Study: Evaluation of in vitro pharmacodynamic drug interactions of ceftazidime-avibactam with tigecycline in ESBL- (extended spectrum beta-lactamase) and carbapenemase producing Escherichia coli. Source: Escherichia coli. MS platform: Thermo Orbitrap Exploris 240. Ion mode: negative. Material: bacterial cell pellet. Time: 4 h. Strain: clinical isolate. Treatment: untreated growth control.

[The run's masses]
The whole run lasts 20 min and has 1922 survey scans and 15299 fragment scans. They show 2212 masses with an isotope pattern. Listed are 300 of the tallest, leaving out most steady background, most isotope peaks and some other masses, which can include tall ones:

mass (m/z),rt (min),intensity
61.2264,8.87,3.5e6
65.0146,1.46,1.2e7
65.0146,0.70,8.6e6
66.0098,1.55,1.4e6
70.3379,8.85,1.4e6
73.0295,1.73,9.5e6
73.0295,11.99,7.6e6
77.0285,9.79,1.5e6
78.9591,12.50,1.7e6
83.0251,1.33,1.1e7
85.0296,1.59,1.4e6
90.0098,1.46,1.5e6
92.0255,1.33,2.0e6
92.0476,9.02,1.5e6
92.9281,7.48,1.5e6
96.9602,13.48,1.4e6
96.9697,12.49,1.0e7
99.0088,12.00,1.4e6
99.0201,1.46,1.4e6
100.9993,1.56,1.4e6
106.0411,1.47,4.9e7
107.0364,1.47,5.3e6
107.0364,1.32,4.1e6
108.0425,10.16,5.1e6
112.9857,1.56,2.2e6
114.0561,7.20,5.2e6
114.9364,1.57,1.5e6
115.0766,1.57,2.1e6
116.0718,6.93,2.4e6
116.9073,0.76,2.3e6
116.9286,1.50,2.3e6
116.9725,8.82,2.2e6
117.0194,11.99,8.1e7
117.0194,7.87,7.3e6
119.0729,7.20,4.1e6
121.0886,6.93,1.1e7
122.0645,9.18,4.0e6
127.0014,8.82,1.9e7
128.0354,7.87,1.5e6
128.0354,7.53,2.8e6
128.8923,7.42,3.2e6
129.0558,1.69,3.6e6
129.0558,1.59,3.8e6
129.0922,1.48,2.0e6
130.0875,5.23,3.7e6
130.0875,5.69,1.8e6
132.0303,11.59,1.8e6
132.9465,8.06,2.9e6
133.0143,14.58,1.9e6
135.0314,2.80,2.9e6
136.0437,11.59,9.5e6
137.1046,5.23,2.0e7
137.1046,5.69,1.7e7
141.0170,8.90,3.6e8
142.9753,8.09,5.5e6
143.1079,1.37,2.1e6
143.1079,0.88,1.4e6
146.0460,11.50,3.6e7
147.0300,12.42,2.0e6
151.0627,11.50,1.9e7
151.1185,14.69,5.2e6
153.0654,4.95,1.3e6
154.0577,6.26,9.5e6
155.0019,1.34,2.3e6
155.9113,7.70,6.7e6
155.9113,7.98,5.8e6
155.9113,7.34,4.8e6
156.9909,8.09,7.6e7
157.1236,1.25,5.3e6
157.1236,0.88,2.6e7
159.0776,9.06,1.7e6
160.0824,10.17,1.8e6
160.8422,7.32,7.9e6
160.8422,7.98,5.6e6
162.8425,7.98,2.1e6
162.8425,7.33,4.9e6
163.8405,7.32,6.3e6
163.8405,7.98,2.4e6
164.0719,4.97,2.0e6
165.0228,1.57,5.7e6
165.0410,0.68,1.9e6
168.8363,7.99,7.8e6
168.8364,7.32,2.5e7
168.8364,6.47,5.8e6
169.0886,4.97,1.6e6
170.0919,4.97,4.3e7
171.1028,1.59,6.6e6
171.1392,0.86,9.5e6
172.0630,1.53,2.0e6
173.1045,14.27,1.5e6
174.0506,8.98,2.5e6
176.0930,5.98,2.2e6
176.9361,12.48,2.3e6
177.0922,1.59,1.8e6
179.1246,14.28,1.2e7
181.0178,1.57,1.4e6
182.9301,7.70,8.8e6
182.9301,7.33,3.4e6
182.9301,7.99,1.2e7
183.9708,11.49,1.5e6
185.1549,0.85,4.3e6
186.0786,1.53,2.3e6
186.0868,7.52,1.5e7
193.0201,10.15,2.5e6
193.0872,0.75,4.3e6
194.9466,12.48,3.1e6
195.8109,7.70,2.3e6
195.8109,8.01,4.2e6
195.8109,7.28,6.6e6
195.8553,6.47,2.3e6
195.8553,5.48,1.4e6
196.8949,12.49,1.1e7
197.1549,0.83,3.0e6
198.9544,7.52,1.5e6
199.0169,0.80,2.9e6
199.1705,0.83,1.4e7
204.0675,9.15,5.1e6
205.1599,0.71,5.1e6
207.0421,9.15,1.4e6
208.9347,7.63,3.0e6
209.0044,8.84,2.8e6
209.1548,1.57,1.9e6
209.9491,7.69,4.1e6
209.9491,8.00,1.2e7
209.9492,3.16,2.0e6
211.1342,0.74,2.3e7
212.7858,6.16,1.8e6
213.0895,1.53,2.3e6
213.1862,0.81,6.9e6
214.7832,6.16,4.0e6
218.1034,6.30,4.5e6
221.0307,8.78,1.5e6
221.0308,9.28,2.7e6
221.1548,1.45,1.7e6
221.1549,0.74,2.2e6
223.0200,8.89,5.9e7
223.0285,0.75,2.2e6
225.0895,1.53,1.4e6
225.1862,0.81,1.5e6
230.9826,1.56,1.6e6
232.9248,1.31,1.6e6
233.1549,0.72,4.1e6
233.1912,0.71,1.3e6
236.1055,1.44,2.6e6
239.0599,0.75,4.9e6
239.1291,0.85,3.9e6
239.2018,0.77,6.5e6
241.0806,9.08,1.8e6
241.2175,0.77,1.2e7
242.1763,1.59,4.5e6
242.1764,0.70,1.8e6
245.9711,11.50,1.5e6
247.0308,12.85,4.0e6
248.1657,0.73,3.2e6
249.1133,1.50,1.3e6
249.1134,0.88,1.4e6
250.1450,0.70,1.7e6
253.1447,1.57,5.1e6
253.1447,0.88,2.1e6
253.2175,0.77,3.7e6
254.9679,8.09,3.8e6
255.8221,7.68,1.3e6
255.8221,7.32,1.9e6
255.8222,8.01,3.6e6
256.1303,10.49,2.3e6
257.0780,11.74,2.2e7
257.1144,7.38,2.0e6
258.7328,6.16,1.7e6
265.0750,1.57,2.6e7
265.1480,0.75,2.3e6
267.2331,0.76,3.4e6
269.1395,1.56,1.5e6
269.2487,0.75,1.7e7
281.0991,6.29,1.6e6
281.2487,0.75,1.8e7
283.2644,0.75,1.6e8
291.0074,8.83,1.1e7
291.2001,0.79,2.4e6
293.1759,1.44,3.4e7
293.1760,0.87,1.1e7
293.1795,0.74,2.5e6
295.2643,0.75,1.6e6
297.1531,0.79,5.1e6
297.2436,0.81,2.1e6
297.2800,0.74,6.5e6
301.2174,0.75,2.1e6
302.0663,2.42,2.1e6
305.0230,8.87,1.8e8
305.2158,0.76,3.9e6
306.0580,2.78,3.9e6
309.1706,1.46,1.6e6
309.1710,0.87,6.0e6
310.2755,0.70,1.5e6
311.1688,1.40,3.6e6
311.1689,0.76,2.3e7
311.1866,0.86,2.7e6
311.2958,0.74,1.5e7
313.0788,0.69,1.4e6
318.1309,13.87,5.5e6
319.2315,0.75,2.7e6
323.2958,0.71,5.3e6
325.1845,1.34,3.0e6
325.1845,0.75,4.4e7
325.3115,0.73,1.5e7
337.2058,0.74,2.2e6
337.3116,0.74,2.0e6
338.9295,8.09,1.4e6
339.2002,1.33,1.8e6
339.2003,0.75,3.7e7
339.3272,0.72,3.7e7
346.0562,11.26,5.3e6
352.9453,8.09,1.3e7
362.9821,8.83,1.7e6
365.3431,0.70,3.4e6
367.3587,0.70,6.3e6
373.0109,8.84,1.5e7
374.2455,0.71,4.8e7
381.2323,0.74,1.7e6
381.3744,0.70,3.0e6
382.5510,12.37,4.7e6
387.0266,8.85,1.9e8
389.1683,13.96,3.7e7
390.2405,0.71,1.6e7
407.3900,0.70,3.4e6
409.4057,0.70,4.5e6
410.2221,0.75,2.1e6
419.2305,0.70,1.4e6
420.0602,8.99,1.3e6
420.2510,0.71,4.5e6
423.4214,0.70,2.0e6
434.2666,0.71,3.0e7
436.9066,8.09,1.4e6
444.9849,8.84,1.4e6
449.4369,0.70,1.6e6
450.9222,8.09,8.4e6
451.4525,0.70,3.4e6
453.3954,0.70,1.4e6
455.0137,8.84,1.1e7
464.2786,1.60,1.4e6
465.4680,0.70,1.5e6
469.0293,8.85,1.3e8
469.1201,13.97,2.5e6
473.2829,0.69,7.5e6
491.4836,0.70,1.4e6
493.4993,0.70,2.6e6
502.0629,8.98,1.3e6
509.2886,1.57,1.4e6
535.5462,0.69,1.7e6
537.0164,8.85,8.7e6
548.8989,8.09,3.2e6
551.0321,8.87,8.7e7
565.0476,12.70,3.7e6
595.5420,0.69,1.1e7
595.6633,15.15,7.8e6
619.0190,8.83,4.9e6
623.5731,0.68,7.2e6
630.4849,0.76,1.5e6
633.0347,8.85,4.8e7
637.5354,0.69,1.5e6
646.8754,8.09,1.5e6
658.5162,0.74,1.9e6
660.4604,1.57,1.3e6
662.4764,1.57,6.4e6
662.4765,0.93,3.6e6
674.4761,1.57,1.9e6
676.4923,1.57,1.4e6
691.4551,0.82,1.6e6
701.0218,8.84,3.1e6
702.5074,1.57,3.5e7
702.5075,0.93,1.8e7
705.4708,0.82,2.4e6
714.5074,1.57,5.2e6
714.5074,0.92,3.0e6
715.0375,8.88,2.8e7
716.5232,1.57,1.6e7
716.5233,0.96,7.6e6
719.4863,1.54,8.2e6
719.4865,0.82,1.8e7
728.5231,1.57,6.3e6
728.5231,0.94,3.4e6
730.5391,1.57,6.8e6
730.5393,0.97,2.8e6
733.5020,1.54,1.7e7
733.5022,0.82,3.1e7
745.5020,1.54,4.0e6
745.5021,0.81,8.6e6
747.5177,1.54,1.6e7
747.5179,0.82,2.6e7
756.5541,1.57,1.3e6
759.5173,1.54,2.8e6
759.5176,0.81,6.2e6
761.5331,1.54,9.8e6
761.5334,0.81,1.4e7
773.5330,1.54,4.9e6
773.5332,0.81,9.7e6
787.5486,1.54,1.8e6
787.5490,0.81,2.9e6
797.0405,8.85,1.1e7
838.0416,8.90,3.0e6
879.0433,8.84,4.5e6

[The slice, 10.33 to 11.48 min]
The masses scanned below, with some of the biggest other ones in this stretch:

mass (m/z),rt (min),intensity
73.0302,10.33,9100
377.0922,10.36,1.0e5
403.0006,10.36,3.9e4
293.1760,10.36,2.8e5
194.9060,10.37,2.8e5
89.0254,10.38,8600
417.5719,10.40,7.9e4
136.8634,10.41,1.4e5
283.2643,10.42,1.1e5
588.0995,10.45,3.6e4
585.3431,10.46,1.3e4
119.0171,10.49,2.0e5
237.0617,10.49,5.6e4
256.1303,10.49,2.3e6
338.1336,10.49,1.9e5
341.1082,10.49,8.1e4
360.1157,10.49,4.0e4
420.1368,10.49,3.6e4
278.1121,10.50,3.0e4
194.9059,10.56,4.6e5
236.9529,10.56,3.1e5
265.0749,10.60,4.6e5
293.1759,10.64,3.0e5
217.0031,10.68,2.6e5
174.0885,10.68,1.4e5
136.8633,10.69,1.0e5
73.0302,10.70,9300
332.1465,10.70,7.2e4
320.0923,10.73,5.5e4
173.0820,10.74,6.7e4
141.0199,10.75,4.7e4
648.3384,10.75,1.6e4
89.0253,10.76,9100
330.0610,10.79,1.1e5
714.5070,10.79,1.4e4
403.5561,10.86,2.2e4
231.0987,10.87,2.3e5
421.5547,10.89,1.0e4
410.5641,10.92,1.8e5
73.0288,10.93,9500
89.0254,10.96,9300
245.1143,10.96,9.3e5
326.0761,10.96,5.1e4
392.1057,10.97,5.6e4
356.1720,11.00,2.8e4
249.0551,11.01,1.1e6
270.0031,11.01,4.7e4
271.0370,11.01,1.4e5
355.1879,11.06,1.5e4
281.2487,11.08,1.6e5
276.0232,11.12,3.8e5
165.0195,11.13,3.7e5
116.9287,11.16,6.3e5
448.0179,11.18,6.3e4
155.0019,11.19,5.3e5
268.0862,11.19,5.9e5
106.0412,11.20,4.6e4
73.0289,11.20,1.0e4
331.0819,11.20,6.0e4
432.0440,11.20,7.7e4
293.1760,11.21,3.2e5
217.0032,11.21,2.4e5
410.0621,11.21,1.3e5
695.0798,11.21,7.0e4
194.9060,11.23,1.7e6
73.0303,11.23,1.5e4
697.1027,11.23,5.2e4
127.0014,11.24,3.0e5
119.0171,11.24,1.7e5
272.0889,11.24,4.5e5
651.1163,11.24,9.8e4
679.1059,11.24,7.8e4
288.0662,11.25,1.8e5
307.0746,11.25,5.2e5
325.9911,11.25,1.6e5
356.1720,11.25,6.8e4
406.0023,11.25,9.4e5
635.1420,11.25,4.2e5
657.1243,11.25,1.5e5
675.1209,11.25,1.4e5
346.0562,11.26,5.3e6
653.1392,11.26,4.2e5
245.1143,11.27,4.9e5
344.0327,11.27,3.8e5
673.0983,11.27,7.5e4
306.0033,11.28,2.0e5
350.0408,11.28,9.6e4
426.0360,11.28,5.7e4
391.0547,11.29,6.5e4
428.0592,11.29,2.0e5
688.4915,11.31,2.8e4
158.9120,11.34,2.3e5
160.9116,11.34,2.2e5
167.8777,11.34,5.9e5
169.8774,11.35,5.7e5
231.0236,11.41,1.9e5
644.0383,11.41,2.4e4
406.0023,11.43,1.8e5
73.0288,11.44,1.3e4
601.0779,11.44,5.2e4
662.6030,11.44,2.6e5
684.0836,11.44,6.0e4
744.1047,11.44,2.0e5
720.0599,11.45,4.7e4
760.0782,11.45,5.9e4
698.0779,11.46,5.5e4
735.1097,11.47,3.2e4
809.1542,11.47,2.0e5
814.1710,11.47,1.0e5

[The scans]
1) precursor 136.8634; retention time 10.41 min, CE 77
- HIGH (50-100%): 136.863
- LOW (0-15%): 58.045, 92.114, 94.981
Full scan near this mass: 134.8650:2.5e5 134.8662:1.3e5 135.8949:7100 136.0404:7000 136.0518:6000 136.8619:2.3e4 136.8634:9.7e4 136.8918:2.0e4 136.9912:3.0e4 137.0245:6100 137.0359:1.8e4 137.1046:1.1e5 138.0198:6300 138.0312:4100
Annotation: Reads as inorganic or metal-containing ion. A better scan would help confirm this. (p = 0.78) The spectrum may be mixed.

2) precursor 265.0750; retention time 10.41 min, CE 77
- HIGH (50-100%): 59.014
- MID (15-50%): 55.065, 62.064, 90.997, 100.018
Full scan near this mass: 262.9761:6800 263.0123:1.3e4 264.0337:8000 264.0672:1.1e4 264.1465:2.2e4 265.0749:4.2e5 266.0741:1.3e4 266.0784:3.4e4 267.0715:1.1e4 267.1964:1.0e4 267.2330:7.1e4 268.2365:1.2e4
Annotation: Best ion formula, uncertain: C10H17O6S-. A better scan would help confirm this. (p = 0.78).
Assigned peaks: 59.014 C2H3O2-

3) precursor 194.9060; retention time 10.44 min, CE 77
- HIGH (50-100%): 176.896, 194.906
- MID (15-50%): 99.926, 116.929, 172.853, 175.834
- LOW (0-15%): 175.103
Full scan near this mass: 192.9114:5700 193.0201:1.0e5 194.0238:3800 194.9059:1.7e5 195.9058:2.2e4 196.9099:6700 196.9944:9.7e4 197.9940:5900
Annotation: Reads as inorganic or metal-containing ion. (p = 0.80)

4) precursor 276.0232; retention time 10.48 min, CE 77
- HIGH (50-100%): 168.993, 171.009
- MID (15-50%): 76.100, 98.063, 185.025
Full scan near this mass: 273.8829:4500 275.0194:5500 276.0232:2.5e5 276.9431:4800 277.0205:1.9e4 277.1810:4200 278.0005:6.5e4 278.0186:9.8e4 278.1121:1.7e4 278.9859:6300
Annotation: Formula candidates: C14H8ClFNO2-, score 0.47. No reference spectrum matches.

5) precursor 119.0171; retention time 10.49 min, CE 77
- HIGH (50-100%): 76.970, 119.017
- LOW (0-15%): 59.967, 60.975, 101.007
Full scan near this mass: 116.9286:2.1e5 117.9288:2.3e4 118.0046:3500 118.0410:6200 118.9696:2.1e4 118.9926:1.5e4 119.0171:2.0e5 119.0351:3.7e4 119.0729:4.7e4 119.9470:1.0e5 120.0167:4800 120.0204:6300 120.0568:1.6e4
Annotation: Best ion formula, uncertain: C4H7O2S-. (p = 0.51). Class: Sulfonyls.
Assigned peaks: 60.975 CHOS- (C3H6O lost); 76.970 CHO2S- (C3H6 lost); 101.007 C4H5OS- (H2O lost); 119.017 C4H7O2S- (precursor)

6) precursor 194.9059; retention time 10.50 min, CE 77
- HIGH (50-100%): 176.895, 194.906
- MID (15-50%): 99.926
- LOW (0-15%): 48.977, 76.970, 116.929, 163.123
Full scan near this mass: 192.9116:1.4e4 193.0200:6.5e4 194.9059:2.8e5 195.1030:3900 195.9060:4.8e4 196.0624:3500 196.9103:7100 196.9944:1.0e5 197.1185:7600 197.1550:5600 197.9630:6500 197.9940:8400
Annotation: Reads as inorganic or metal-containing ion. (p = 0.80)

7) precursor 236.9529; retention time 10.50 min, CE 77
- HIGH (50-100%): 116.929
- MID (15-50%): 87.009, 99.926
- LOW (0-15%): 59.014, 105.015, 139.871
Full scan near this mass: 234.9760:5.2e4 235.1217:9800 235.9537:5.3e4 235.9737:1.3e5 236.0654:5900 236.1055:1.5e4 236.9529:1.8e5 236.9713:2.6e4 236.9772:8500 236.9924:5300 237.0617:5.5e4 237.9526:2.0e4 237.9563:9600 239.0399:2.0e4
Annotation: No formula scored well. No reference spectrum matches.

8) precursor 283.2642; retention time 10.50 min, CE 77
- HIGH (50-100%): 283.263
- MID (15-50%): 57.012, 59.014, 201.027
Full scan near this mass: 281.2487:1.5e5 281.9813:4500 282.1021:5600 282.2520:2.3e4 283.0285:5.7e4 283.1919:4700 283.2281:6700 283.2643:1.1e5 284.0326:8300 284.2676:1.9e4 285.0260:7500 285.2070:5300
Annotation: Likely formula C18H36O2 ([M-H]-, ion C18H35O2-).

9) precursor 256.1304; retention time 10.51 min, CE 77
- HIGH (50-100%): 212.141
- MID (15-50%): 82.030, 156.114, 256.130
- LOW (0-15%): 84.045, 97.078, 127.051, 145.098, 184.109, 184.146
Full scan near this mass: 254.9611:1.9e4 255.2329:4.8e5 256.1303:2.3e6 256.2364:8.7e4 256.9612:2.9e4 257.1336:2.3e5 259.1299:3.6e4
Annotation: Ion formula C11H18N3O4-; adduct and structure open. (p = 1.00). Class: Carboxylic acids and derivatives.
Assigned peaks: 82.030 C4H4NO-; 84.045 C4H6NO-; 127.051 C5H7N2O2-; 145.098 C6H13N2O2-; 156.114 C7H14N3O-; 184.146 C9H18N3O- (C2O3 lost); 212.141 C10H18N3O2- (CO2 lost); 256.130 C11H18N3O4- (precursor)

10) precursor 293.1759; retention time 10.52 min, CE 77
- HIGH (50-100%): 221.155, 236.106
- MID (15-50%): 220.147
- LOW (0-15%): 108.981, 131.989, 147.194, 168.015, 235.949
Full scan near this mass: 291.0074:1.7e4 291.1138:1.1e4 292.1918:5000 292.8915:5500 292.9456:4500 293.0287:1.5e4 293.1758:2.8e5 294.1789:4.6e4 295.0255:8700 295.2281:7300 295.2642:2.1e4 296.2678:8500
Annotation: Formula candidates: C17H25O4-, score 0.80. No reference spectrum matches.

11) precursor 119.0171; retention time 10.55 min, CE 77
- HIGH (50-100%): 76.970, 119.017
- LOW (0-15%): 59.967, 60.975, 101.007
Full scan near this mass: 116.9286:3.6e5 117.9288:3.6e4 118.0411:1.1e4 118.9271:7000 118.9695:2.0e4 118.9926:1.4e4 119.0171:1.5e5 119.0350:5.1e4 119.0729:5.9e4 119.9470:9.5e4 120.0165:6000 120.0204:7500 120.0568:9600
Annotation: Best ion formula, uncertain: C4H7O2S-. (p = 0.51) Class: Sulfonyls. The spectrum may be mixed.
Assigned peaks: 60.975 CHOS- (C3H6O lost); 76.970 CHO2S- (C3H6 lost); 101.007 C4H5OS- (H2O lost); 119.017 C4H7O2S- (precursor)

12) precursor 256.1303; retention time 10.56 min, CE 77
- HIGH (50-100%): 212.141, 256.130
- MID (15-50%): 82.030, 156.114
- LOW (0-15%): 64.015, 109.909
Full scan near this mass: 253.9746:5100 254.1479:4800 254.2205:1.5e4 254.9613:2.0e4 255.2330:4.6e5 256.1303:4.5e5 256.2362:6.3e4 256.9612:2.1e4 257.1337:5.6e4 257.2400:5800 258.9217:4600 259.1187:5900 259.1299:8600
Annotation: Tentatively PyroGlu-Lys, NCCCCC(NC(=O)C1CCC(=O)N1)C(=O)O or a related isomer (C11H19N3O4, [M-H]-). (p = 0.68). Class: Carboxylic acids and derivatives.
Assigned peaks: 82.030 C4H4NO-; 156.114 C7H14N3O-; 212.141 C10H18N3O2- (CO2 lost); 256.130 C11H18N3O4- (precursor)

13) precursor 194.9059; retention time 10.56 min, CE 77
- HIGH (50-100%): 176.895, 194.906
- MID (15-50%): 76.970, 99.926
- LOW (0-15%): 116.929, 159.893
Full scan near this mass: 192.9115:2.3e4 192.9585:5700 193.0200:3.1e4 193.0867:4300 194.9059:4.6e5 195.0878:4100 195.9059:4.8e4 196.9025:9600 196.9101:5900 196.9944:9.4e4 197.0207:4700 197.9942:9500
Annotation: Reads as inorganic or metal-containing ion. (p = 0.80)

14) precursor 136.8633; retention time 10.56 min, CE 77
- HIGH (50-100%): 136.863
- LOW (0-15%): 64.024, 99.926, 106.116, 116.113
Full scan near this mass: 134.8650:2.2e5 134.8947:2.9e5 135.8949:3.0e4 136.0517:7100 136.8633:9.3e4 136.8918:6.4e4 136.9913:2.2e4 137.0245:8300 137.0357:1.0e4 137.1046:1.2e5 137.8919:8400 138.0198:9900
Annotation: Reads as inorganic or metal-containing ion. A better scan would help confirm this. (p = 0.78) The spectrum may be mixed.

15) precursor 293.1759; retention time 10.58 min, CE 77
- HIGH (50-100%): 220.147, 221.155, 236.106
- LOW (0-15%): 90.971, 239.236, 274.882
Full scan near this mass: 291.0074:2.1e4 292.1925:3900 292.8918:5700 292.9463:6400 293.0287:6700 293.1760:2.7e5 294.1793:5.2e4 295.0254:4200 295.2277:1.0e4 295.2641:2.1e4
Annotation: Formula candidates: C17H25O4-, score 0.86. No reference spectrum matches.

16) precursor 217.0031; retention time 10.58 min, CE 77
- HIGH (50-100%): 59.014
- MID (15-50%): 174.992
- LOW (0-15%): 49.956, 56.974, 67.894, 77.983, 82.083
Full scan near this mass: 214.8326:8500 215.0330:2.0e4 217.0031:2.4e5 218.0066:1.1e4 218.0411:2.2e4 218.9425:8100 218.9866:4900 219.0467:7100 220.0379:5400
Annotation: Precursor loses C2H2O to 174.992. No formula scored well. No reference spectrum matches.

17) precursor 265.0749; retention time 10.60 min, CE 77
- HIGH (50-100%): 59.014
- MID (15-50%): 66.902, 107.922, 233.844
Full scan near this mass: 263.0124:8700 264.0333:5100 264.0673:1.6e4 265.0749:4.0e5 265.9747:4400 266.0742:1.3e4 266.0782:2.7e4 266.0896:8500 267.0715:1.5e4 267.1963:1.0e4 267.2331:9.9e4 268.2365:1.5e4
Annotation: Best ion formula, uncertain: C10H17O6S-. A better scan would help confirm this. (p = 0.87).
Assigned peaks: 59.014 C2H3O2-

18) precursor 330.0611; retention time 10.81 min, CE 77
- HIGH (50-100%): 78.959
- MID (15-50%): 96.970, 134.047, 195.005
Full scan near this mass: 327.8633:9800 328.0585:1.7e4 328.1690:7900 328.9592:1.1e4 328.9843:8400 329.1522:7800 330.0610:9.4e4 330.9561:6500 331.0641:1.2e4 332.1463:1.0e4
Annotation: Ion formula C10H13N5O6P-; adduct and structure open. (p = 1.00). Class: Purine nucleotides.
Assigned peaks: 78.959 O3P-; 96.970 H2O4P-; 134.047 C5H4N5-

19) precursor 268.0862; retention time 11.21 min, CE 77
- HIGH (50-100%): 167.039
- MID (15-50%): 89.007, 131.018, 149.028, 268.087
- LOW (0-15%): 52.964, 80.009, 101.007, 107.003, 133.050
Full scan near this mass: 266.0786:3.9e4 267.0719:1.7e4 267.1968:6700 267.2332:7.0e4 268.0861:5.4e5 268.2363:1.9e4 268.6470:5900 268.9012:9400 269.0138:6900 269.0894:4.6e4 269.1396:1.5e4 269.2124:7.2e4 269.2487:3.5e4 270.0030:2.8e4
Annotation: Likely formula C9H19NO6S ([M-H]-, ion C9H18NO6S-). (p = 0.85). Class: Carboxylic acids and derivatives.
Assigned peaks: 89.007 C3H5OS-; 101.007 C4H5OS-; 131.018 C5H7O2S-; 133.050 C5H9O4-; 149.028 C5H9O3S-; 167.039 C5H11O4S-; 268.087 C9H18NO6S- (precursor)
Ranked candidates for C9H19NO6S [M-H]-: NC(CCSCC(O)C(O)C(O)CO)C(=O)O (in silico) 0.23; something else 0.77

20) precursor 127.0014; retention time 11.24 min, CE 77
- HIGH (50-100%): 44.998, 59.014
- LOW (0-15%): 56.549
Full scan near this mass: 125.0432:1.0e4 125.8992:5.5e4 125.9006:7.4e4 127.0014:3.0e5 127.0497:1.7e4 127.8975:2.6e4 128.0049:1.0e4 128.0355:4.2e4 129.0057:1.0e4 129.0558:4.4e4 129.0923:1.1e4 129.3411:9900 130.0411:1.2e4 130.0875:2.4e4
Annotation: Likely salt cluster ion: C3H4O4Na-. (p = 0.97)

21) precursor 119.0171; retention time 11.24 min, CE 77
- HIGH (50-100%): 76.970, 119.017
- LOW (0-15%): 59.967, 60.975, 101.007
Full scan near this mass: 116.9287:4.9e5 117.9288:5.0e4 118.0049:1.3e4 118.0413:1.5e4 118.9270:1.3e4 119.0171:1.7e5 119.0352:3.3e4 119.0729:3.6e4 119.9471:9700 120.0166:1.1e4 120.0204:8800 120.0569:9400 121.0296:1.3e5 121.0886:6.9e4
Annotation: Best ion formula, uncertain: C4H7O2S-. (p = 0.51). Class: Sulfonyls.
Assigned peaks: 60.975 CHOS- (C3H6O lost); 76.970 CHO2S- (C3H6 lost); 101.007 C4H5OS- (H2O lost); 119.017 C4H7O2S- (precursor)

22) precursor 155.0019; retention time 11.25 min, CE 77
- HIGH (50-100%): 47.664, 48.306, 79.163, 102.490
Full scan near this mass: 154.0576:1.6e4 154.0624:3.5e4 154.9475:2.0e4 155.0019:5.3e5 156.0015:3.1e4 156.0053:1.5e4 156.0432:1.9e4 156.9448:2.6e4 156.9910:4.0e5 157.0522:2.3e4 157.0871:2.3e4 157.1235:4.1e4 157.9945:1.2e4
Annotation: Best ion formula, uncertain: C3H7O5S-. A better scan would help confirm this. Much of the strong signal is not assigned to this ion.

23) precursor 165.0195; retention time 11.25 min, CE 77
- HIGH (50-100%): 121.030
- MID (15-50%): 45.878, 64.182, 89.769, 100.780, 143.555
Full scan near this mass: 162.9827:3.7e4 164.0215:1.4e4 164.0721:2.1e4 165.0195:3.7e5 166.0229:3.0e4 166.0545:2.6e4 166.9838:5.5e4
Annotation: Likely formula C8H6O4 ([M-H]-, ion C8H5O4-). A better scan would help confirm this. (p = 0.86).
Assigned peaks: 121.030 C7H5O2- (CO2 lost)

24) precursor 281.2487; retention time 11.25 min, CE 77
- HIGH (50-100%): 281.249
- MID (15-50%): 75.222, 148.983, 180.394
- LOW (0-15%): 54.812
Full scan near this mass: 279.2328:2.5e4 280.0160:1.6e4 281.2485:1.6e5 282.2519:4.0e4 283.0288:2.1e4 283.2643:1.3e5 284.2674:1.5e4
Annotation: Best ion formula, uncertain: C18H33O2-. A better scan would help confirm this.

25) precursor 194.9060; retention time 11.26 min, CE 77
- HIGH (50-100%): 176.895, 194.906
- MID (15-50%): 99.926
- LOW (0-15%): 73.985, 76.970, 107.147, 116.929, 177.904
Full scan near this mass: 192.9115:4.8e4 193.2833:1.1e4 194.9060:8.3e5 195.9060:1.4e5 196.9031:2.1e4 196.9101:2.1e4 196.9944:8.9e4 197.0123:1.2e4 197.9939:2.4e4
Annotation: Reads as inorganic or metal-containing ion. (p = 0.80)

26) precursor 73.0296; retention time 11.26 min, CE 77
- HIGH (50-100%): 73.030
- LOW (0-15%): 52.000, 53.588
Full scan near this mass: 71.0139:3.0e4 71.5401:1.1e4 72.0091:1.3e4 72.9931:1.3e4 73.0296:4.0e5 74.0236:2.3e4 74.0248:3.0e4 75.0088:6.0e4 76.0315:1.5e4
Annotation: Best ion formula, uncertain: C3H5O2-. A better scan would help confirm this.

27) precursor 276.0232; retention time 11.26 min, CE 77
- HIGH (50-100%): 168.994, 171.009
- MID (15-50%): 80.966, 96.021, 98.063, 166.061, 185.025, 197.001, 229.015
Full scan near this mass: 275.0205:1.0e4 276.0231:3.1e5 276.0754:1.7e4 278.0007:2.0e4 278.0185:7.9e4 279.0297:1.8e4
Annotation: Formula candidates: C14H8ClFNO2-, score 0.46. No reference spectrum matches.

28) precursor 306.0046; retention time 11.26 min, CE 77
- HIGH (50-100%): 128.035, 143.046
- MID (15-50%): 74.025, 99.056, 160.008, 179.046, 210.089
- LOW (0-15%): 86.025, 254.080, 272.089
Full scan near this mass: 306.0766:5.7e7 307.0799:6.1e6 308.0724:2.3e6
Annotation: Formula candidates: C8H10N3O6P2-, score 0.20. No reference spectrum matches. The spectrum may be mixed.

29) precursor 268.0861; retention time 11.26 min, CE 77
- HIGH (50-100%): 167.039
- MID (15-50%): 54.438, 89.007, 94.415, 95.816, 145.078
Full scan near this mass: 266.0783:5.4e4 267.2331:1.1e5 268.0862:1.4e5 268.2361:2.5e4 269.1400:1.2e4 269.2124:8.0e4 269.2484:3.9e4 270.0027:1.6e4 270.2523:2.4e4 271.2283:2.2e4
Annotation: Likely formula C9H19NO6S ([M-H]-, ion C9H18NO6S-). A better scan would help confirm this. (p = 0.81).
Assigned peaks: 89.007 C3H5OS-; 167.039 C5H11O4S-
Ranked candidates for C9H19NO6S [M-H]-: NC(CCSCC(O)C(O)C(O)CO)C(=O)O (in silico) 0.19; something else 0.81

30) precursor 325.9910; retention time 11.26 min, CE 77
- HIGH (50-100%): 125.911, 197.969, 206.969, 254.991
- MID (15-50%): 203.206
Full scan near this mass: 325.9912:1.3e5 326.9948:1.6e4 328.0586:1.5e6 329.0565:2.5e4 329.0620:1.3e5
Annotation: Reads as inorganic or metal-containing ion. (p = 0.65)

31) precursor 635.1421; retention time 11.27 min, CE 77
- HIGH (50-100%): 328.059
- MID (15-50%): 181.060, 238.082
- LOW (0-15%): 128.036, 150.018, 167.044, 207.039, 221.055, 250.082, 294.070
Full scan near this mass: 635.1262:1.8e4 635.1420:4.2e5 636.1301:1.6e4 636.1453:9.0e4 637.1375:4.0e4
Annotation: No formula scored well. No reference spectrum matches.

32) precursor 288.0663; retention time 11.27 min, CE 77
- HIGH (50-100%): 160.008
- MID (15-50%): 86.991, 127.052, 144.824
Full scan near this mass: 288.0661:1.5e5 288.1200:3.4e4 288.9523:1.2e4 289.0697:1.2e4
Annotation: Best ion formula, uncertain: C10H14N3O5S-. (p = 0.87). Class: Carboxylic acids and derivatives. A better scan would help confirm this.
Assigned peaks: 86.991 C3H3OS-; 127.052 C5H7N2O2-; 160.008 C5H6NO3S-

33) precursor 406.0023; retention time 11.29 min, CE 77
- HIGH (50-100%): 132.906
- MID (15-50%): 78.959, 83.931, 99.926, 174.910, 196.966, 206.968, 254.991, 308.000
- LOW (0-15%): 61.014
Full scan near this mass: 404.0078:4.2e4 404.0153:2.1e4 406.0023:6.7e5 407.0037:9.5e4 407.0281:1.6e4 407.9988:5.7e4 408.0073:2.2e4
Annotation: Reads as inorganic or metal-containing ion. (p = 0.80)

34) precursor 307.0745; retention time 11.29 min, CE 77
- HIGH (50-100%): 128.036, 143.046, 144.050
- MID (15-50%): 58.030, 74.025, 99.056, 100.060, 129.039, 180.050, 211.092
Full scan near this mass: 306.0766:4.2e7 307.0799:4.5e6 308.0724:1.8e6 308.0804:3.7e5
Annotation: No formula scored well. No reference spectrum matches. The spectrum may be mixed.

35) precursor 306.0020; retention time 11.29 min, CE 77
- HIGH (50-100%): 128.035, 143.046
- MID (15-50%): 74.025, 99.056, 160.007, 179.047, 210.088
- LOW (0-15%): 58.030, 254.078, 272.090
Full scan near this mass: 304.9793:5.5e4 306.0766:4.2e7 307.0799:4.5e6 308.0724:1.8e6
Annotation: No formula scored well. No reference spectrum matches. The spectrum may be mixed.

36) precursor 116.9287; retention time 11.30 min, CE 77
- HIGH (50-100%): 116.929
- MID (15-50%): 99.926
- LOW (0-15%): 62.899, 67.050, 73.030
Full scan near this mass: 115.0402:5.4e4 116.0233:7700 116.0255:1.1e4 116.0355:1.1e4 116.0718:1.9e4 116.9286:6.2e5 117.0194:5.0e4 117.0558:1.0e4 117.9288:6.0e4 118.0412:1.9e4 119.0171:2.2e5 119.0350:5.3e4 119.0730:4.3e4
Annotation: Reads as inorganic or metal-containing ion. (p = 0.65)

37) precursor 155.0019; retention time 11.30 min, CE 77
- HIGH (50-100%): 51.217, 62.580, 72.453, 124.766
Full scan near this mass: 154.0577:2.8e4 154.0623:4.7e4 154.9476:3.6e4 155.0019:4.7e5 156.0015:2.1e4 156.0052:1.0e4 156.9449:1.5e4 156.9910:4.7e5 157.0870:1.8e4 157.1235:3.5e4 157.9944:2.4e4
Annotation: Best ion formula, uncertain: C3H7O5S-. A better scan would help confirm this. Much of the strong signal is not assigned to this ion.

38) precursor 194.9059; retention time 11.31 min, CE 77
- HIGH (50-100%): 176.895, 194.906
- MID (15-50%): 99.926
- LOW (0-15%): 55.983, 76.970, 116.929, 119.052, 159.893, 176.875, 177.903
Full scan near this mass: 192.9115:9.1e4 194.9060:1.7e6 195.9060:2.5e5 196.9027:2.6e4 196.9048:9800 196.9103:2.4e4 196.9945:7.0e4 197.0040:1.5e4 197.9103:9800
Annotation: Reads as inorganic or metal-containing ion. (p = 0.80)

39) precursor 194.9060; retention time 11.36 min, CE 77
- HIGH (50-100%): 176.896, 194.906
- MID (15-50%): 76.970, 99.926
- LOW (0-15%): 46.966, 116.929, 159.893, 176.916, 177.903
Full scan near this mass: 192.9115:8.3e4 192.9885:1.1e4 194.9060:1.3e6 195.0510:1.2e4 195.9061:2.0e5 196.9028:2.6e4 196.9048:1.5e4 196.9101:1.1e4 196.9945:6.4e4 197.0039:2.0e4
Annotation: Reads as inorganic or metal-containing ion. (p = 0.80)

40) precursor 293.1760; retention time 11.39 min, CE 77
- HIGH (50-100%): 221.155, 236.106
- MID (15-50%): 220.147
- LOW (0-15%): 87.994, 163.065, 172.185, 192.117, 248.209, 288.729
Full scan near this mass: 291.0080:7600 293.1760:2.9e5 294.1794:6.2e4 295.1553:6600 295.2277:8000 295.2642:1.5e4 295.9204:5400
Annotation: Formula candidates: C17H25O4-, score 0.86. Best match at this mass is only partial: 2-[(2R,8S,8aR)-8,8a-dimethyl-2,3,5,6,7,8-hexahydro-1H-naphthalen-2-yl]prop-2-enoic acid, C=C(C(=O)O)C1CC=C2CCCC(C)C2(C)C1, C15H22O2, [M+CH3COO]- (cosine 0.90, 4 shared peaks).

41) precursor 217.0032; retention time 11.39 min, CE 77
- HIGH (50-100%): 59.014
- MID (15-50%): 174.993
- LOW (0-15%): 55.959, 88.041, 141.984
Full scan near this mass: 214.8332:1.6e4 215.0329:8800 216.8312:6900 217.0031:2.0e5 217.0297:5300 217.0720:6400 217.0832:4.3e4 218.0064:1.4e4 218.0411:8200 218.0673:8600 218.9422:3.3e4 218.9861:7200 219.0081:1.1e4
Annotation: Precursor loses C2H2O to 174.993. Formula candidates: C4H11O6P2-, score 0.12; C5H5N4O4S-, score 0.09. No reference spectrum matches.

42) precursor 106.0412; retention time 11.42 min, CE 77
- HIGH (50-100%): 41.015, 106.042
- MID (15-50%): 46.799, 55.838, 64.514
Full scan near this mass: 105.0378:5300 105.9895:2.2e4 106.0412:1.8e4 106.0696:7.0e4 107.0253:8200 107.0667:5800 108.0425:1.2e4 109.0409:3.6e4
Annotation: Ion formula C5H4N3-; adduct and structure open. A better scan would help confirm this. The spectrum may be mixed.

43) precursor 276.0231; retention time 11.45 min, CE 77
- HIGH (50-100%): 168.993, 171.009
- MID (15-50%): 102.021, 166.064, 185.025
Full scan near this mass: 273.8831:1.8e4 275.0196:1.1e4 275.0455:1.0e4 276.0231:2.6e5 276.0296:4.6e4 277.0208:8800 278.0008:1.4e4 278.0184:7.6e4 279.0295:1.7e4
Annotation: Formula candidates: C14H8ClFNO2-, score 0.47. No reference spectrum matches.

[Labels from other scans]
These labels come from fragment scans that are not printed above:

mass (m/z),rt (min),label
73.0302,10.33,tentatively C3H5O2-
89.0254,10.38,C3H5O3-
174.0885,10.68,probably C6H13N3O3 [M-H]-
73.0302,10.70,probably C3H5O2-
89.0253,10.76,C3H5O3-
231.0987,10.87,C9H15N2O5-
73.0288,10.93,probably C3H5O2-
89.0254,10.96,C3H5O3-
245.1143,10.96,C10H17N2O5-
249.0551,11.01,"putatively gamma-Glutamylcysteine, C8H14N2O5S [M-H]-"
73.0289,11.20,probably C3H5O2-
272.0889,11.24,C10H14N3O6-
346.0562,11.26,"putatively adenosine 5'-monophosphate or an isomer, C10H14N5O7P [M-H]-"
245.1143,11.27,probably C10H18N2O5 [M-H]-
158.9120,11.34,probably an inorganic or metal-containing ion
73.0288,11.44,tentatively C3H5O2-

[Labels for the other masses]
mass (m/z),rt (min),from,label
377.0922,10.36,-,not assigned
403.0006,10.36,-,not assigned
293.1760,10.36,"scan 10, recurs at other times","not assigned (perhaps background, or a peak's tail)"
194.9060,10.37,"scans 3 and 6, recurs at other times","probably an inorganic or metal-containing ion (perhaps background, or a peak's tail)"
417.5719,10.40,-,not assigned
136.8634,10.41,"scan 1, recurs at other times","probably an inorganic or metal-containing ion (perhaps background, or a peak's tail)"
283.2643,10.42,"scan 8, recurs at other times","probably C18H36O2 [M-H]- (perhaps background, or a peak's tail)"
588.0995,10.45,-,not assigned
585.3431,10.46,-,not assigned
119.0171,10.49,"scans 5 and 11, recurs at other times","tentatively C4H7O2S- (perhaps background, or a peak's tail)"
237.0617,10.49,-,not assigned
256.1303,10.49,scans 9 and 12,"tentatively PyroGlu-Lys or an isomer, C11H19N3O4 [M-H]-"
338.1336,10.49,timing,probably [M-H+CH3COONa]- of the molecule that gives 256.1303 (tentatively PyroGlu-Lys or an isomer)
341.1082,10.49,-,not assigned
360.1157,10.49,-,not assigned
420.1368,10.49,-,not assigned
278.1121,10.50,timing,probably [M+Na-2H]- of the molecule that gives 256.1303 (tentatively PyroGlu-Lys or an isomer)
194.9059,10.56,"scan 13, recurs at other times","probably an inorganic or metal-containing ion (perhaps background, or a peak's tail)"
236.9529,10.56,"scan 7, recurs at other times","not assigned (perhaps background, or a peak's tail)"
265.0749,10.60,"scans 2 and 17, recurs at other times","tentatively C10H17O6S- (perhaps background, or a peak's tail)"
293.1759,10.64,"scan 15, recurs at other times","not assigned (perhaps background, or a peak's tail)"
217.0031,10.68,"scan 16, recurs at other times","not assigned (perhaps background, or a peak's tail)"
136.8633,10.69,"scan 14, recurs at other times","probably an inorganic or metal-containing ion (perhaps background, or a peak's tail)"
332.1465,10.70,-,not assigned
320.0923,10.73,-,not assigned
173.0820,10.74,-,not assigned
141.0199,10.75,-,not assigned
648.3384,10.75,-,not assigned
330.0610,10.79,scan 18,C10H13N5O6P-
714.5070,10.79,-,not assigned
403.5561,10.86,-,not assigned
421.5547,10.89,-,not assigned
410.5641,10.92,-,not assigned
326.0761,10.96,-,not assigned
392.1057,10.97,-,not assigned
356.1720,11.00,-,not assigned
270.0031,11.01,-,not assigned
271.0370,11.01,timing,probably [M+Na-2H]- of the molecule that gives 249.0551 (putatively gamma-Glutamylcysteine)
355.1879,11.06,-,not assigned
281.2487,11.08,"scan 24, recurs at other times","tentatively C18H33O2- (perhaps background, or a peak's tail)"
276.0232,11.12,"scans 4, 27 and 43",not assigned
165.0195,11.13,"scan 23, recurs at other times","probably C8H6O4 [M-H]- (perhaps background, or a peak's tail)"
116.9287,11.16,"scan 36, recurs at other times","probably an inorganic or metal-containing ion (perhaps background, or a peak's tail)"
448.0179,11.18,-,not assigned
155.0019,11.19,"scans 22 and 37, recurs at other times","tentatively C3H7O5S- (the spectrum may be mixed) (perhaps background, or a peak's tail)"
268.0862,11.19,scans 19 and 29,probably C9H19NO6S [M-H]-
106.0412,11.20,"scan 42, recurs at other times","probably C5H4N3- (the spectrum may be mixed) (perhaps background, or a peak's tail)"
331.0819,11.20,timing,probably [M+NO3]- of the molecule that gives 268.0862 (C9H19NO6S)
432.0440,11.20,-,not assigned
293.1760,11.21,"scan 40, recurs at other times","not assigned (perhaps background, or a peak's tail)"
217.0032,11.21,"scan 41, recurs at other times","not assigned (perhaps background, or a peak's tail)"
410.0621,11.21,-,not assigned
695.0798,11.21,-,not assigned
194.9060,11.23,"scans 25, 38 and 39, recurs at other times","probably an inorganic or metal-containing ion (perhaps background, or a peak's tail)"
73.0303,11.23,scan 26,tentatively C3H5O2-
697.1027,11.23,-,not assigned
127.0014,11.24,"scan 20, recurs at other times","probably a salt cluster ion (perhaps background, or a peak's tail)"
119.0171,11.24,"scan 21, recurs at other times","tentatively C4H7O2S- (perhaps background, or a peak's tail)"
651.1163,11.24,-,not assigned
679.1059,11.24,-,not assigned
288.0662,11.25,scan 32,tentatively C10H14N3O5S-
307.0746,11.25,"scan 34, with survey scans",probably an isotope peak of 306.0766
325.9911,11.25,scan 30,probably an inorganic or metal-containing ion
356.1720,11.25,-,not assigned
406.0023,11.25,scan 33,probably an inorganic or metal-containing ion
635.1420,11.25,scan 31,not assigned
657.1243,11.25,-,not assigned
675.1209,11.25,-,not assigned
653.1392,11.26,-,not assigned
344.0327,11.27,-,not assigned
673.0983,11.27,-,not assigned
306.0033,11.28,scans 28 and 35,not assigned
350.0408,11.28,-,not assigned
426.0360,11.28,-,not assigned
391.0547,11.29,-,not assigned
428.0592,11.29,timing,probably [M-H+CH3COONa]- of the molecule that gives 346.0562 (putatively adenosine 5'-monophosphate or an isomer)
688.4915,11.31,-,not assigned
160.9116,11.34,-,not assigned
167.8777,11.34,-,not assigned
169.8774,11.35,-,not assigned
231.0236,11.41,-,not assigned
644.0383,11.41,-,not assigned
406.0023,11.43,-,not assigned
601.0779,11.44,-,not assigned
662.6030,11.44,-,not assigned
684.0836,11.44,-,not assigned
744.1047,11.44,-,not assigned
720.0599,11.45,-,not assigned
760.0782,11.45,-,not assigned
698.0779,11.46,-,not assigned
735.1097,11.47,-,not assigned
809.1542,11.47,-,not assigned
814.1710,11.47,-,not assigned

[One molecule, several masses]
- At 10.49 min, 3 masses probably come from one molecule, tentatively PyroGlu-Lys or an isomer (C11H19N3O4): 256.1303 [M-H]-, 278.1121 [M+Na-2H]- and 338.1336 [M-H+CH3COONa]-.
- At 11.01 min, 2 masses probably come from one molecule, putatively gamma-Glutamylcysteine (C8H14N2O5S): 249.0551 [M-H]- and 271.0370 [M+Na-2H]-.
- At 11.19 min, 2 masses probably come from one molecule, C9H19NO6S: 268.0862 [M-H]- and 331.0819 [M+NO3]-.
- At 11.26 min, 2 masses probably come from one molecule, putatively adenosine 5'-monophosphate or an isomer (C10H14N5O7P): 346.0562 [M-H]- and 428.0592 [M-H+CH3COONa]-.